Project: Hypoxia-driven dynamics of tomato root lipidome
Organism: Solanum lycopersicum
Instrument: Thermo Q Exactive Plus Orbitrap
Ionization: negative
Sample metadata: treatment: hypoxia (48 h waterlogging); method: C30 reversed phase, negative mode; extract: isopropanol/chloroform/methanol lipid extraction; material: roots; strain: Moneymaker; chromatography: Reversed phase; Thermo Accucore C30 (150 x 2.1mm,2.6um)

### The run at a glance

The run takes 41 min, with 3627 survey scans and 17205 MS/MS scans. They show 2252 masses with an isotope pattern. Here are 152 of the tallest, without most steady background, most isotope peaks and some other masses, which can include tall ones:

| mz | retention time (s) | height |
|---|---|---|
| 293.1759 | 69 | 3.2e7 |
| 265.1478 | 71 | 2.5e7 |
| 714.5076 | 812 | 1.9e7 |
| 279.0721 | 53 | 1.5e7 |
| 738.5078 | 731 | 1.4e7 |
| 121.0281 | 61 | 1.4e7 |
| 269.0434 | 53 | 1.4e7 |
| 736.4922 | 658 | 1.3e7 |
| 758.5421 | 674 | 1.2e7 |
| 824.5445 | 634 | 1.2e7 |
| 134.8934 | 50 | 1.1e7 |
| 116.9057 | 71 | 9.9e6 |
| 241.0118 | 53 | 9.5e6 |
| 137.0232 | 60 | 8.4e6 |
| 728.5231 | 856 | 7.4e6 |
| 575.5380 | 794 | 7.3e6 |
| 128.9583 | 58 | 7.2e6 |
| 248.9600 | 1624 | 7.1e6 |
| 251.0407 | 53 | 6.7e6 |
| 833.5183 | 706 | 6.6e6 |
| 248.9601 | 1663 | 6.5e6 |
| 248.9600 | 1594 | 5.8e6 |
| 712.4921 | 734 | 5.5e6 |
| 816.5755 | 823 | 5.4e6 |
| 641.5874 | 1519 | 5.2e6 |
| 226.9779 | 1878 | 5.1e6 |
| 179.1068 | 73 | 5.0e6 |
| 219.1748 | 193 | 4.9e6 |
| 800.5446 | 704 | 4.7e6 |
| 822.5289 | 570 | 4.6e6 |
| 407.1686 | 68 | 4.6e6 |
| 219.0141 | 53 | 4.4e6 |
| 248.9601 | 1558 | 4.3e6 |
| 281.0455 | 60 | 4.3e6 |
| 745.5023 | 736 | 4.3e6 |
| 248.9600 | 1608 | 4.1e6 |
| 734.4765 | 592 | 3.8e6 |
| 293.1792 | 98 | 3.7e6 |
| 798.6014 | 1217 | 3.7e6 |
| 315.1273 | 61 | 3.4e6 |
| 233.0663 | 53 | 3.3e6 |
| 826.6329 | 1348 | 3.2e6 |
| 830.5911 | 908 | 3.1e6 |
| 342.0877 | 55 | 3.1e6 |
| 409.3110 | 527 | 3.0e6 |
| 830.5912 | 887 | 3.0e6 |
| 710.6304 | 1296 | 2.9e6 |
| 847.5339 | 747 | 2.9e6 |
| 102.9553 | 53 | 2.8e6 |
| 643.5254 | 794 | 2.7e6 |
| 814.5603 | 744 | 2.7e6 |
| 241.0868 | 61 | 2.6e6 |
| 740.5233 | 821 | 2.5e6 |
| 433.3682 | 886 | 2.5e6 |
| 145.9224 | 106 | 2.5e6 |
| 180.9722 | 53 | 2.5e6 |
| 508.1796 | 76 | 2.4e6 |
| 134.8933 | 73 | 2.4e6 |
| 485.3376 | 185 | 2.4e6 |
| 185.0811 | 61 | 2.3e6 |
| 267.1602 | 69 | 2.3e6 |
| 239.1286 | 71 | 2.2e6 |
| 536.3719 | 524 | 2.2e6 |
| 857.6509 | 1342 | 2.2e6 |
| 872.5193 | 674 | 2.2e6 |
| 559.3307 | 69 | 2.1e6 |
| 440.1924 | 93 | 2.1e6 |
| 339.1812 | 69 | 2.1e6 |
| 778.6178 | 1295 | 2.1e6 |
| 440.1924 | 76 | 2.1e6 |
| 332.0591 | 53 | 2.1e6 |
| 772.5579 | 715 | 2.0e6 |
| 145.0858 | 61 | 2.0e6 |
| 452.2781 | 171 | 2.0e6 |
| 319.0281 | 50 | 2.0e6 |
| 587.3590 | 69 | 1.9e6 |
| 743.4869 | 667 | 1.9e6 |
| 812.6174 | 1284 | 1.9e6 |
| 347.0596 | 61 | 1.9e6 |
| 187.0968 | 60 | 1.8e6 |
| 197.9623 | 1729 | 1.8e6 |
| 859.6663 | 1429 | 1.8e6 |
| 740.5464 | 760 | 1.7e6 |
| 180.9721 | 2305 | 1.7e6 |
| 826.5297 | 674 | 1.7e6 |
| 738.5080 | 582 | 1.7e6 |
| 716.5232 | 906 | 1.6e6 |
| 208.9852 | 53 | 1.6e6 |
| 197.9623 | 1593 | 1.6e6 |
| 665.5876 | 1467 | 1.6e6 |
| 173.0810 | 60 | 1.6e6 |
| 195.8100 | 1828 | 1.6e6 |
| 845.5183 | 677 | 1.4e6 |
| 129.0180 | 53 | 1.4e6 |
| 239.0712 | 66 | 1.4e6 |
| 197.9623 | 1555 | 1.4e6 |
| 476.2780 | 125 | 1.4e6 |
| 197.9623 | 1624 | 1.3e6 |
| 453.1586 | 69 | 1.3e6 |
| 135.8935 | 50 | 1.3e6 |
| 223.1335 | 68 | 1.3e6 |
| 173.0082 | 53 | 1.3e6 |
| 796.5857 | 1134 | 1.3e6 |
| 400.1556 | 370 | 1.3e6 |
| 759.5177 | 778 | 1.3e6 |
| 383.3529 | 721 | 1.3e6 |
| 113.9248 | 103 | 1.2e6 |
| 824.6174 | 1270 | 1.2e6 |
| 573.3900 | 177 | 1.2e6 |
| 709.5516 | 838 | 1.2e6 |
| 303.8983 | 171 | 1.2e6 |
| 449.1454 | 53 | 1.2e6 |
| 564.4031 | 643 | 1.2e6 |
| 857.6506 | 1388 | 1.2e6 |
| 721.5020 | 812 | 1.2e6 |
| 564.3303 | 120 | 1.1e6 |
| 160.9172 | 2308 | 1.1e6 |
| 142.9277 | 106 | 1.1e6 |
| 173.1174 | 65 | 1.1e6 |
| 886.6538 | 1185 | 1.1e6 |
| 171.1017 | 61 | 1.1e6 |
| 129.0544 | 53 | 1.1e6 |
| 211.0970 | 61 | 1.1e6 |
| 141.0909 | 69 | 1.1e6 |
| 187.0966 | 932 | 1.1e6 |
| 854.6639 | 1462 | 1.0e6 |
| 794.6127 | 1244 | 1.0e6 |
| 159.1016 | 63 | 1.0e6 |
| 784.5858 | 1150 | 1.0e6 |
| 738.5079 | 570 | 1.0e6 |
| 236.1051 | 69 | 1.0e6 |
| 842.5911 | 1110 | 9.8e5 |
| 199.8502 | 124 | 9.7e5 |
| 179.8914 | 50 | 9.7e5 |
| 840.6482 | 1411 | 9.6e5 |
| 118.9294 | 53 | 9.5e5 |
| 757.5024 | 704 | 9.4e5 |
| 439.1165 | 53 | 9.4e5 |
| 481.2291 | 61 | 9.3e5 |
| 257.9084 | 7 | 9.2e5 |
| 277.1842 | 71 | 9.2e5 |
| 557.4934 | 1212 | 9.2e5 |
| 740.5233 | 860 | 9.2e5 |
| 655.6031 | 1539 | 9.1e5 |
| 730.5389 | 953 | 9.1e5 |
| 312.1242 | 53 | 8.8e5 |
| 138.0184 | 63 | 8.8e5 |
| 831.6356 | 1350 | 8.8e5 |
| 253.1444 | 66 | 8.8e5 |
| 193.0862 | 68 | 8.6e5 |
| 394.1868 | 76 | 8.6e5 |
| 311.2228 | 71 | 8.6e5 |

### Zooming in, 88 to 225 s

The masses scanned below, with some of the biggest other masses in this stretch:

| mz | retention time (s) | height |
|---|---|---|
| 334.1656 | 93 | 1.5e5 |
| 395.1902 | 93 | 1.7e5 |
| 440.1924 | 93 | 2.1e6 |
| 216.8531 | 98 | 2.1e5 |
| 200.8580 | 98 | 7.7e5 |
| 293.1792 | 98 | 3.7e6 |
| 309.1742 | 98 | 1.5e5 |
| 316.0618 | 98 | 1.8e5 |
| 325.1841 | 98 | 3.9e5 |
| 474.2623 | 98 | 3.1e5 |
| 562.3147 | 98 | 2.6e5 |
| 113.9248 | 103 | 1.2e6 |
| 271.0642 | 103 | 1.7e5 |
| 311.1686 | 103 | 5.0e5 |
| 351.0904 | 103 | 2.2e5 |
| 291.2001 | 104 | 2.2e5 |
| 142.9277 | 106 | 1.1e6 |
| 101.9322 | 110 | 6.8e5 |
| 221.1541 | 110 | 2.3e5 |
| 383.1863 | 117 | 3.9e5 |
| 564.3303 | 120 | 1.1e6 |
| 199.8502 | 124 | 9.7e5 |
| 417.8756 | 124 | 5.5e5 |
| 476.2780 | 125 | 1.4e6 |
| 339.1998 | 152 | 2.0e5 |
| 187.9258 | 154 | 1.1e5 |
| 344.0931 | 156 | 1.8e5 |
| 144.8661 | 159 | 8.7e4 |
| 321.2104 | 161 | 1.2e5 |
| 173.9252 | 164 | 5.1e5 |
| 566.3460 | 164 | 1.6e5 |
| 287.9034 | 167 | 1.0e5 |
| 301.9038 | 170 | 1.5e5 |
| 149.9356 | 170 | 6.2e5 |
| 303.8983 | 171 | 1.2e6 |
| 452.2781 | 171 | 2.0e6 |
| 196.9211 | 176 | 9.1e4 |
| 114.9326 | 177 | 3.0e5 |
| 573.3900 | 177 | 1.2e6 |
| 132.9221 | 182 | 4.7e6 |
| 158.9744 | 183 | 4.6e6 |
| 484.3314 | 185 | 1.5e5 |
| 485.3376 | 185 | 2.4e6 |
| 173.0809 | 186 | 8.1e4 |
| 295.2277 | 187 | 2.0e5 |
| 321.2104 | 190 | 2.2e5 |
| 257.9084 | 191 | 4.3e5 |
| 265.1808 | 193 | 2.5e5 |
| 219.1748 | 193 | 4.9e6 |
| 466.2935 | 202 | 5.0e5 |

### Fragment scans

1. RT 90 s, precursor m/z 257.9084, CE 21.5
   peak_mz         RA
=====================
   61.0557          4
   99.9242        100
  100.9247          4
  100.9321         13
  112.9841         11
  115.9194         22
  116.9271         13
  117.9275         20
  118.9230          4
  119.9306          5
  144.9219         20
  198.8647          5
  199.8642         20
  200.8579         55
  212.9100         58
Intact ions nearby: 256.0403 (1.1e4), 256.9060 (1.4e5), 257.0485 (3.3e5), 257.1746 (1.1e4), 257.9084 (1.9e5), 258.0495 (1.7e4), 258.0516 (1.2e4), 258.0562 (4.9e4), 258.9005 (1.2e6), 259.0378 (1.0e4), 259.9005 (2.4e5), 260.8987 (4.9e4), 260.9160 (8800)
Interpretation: Likely inorganic or metal-containing ion.

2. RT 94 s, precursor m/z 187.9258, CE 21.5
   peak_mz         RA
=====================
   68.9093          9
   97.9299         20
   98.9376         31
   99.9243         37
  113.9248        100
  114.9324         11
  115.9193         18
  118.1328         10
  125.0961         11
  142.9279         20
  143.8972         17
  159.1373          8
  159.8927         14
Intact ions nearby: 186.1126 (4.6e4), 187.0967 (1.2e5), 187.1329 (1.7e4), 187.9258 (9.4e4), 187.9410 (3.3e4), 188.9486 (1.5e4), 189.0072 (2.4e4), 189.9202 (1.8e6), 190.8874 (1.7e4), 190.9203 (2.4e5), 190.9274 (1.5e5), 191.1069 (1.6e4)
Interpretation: Likely inorganic or metal-containing ion.

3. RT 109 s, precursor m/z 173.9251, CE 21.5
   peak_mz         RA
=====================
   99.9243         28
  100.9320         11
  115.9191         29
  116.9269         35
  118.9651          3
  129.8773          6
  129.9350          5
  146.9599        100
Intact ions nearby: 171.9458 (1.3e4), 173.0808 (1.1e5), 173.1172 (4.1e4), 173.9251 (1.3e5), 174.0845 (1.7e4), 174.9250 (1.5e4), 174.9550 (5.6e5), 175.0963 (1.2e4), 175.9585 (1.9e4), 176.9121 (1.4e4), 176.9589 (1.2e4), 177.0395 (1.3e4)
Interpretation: Likely inorganic or metal-containing ion.

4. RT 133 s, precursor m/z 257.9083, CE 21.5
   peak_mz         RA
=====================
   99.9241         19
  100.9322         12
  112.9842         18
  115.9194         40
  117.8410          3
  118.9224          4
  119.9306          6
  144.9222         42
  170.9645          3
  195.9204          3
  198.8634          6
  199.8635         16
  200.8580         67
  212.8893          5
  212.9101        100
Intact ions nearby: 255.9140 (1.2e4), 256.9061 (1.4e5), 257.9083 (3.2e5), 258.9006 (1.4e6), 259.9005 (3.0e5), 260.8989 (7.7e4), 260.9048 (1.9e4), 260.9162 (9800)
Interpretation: Likely inorganic or metal-containing ion.

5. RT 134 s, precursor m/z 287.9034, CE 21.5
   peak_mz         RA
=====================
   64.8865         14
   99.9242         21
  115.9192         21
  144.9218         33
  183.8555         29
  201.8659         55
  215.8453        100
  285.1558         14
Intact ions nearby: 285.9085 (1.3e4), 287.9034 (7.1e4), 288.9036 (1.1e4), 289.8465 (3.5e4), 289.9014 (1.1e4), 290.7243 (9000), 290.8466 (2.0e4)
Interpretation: Likely inorganic or metal-containing ion.

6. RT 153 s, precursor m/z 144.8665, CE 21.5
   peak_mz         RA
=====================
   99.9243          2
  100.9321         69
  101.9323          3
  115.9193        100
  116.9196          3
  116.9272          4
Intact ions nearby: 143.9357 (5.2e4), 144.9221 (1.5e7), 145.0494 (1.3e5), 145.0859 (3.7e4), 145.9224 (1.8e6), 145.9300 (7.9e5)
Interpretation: Likely inorganic or metal-containing ion. The spectrum may be mixed.

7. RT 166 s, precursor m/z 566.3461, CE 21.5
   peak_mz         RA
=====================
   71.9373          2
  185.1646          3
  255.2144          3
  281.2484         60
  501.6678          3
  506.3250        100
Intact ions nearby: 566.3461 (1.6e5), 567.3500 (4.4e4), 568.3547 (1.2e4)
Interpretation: Lipid: LPC 18:1 (C26H52NO7P, [M+HCOO]-).
Fragment ions:
281.2484 = C18H33O2-
506.3250 = C25H49NO7P- (C2H4O2 lost)

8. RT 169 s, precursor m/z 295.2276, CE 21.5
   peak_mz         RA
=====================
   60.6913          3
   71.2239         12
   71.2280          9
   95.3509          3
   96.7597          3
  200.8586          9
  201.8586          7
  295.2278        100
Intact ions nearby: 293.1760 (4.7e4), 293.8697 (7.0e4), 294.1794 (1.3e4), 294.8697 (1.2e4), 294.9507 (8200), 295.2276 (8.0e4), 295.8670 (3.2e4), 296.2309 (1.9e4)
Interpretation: Best ion formula, uncertain: C18H31O3-. A better scan would help confirm this.

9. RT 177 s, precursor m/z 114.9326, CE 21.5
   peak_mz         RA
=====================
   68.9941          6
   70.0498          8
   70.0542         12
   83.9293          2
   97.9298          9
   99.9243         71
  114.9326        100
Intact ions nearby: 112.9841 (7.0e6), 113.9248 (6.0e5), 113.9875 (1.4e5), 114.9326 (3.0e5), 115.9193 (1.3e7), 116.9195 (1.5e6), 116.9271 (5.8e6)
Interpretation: Likely inorganic or metal-containing ion. A better scan would help confirm this.

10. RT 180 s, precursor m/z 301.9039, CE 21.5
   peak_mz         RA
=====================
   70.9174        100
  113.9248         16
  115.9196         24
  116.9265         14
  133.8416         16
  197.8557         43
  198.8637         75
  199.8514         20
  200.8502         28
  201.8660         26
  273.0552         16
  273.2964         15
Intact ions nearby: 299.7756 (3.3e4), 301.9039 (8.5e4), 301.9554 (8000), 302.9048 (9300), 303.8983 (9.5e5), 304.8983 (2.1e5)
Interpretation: Likely inorganic or metal-containing ion.

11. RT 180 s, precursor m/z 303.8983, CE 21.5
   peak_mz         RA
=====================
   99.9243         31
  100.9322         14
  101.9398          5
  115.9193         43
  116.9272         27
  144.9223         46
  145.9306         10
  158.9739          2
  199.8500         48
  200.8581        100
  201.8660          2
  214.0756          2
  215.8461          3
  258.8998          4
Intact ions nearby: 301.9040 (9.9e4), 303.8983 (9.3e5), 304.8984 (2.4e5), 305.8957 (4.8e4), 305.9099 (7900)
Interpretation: Likely inorganic or metal-containing ion.

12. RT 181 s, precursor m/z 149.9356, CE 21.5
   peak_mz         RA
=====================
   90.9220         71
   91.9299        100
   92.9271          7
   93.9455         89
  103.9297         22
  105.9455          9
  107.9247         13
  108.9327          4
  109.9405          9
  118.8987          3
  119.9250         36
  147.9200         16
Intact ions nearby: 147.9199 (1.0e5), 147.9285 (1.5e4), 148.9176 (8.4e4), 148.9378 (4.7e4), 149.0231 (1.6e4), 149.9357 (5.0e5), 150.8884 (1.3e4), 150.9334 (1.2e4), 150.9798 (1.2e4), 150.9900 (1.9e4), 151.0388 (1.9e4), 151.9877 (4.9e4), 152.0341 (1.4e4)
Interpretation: Likely inorganic or metal-containing ion.

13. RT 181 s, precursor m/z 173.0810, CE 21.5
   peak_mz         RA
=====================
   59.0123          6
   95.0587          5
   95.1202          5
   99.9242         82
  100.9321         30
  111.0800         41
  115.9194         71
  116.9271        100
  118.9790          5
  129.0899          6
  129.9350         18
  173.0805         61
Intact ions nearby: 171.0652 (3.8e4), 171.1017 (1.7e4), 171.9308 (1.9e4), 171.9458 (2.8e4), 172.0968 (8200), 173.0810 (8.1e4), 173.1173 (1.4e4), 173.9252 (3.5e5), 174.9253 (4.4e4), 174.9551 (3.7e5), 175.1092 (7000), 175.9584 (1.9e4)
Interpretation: Likely inorganic or metal-containing ion.

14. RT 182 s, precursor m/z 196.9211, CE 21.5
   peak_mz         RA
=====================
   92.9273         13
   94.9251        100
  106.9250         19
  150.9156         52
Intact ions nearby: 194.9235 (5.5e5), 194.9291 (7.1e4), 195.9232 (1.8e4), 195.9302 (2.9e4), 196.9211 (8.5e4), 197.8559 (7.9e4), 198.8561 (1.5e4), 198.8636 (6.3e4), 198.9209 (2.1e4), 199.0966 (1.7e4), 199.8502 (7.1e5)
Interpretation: Likely inorganic or metal-containing ion. A better scan would help confirm this.

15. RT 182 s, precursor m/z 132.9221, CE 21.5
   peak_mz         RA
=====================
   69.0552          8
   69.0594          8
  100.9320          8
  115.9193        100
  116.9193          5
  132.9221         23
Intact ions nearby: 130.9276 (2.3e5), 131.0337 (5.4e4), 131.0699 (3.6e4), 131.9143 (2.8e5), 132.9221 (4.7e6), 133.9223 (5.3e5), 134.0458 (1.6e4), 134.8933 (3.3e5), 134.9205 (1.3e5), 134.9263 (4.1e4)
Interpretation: Likely inorganic or metal-containing ion. A better scan would help confirm this.

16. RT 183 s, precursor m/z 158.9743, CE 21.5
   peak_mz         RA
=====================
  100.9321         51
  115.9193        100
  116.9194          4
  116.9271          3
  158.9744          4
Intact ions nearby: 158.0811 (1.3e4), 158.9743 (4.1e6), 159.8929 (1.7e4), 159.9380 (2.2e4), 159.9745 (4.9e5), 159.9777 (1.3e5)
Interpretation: Likely inorganic or metal-containing ion.

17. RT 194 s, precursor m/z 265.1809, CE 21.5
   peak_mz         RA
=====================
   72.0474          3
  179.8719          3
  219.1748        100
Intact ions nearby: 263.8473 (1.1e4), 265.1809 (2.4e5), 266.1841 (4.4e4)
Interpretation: Ion formula C16H25O3-; adduct and structure open.
Fragment ions:
219.1748 = C15H23O- (CH2O2 lost)

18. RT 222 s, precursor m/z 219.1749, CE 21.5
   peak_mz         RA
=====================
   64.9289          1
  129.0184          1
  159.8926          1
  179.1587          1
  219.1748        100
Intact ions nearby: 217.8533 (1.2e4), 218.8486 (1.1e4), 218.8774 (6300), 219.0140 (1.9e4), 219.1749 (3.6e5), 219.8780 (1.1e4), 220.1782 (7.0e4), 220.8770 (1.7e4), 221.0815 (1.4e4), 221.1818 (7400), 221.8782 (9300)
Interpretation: Best ion formula, uncertain: C15H23O-. A better scan would help confirm this.

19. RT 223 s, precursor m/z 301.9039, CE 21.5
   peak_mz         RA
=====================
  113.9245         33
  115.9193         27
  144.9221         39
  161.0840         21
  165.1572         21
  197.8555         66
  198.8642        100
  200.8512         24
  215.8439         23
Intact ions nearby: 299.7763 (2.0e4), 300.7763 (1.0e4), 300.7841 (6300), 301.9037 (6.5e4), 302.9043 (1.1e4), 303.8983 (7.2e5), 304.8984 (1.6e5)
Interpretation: Likely inorganic or metal-containing ion.

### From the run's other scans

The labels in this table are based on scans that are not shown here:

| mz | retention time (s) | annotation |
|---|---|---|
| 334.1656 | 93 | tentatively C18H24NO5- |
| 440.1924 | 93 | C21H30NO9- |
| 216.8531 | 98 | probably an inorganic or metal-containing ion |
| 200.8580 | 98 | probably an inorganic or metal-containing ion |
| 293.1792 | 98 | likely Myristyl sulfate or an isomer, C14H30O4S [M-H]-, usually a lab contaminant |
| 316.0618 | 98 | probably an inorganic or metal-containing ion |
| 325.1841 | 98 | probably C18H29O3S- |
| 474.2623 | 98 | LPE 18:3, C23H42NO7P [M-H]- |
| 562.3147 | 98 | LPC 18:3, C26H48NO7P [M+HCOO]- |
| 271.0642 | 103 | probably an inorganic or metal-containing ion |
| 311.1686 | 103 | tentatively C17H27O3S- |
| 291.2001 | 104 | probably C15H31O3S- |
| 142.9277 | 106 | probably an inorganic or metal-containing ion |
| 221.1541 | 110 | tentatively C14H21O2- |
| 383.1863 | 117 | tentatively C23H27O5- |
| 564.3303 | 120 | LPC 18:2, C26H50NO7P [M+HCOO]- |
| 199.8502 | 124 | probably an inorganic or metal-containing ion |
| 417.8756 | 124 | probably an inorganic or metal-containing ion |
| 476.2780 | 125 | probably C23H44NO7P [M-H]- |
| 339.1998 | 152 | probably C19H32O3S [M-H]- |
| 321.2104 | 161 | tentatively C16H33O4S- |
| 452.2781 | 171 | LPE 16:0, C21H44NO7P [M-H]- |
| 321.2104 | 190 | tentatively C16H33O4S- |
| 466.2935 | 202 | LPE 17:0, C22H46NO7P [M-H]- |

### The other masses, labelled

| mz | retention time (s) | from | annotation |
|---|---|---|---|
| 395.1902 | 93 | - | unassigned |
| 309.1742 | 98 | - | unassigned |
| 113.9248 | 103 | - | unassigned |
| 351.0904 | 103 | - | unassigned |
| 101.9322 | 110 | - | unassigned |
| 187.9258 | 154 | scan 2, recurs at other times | probably an inorganic or metal-containing ion (perhaps background, or a peak's tail) |
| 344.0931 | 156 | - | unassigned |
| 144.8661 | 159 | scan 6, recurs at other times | probably an inorganic or metal-containing ion (perhaps background, or a peak's tail) |
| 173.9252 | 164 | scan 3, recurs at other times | probably an inorganic or metal-containing ion (perhaps background, or a peak's tail) |
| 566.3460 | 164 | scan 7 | LPC 18:1, C26H52NO7P [M+HCOO]- |
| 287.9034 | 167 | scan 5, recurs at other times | probably an inorganic or metal-containing ion (perhaps background, or a peak's tail) |
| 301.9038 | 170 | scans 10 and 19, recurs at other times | probably an inorganic or metal-containing ion (perhaps background, or a peak's tail) |
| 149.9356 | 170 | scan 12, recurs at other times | probably an inorganic or metal-containing ion (perhaps background, or a peak's tail) |
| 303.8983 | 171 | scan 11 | probably an inorganic or metal-containing ion |
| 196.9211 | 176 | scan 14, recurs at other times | probably an inorganic or metal-containing ion (perhaps background, or a peak's tail) |
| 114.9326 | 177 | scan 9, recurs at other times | probably an inorganic or metal-containing ion (perhaps background, or a peak's tail) |
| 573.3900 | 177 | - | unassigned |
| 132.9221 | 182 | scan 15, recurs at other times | probably an inorganic or metal-containing ion (perhaps background, or a peak's tail) |
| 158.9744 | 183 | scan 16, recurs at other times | probably an inorganic or metal-containing ion (perhaps background, or a peak's tail) |
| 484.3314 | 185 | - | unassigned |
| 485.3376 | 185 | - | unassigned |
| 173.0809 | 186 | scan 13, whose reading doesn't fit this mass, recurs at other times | unassigned (perhaps background, or a peak's tail) |
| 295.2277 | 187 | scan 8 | tentatively C18H31O3- |
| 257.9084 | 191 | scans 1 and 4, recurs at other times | probably an inorganic or metal-containing ion (perhaps background, or a peak's tail) |
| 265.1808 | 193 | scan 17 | C16H25O3- |
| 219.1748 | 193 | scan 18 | tentatively C15H23O- |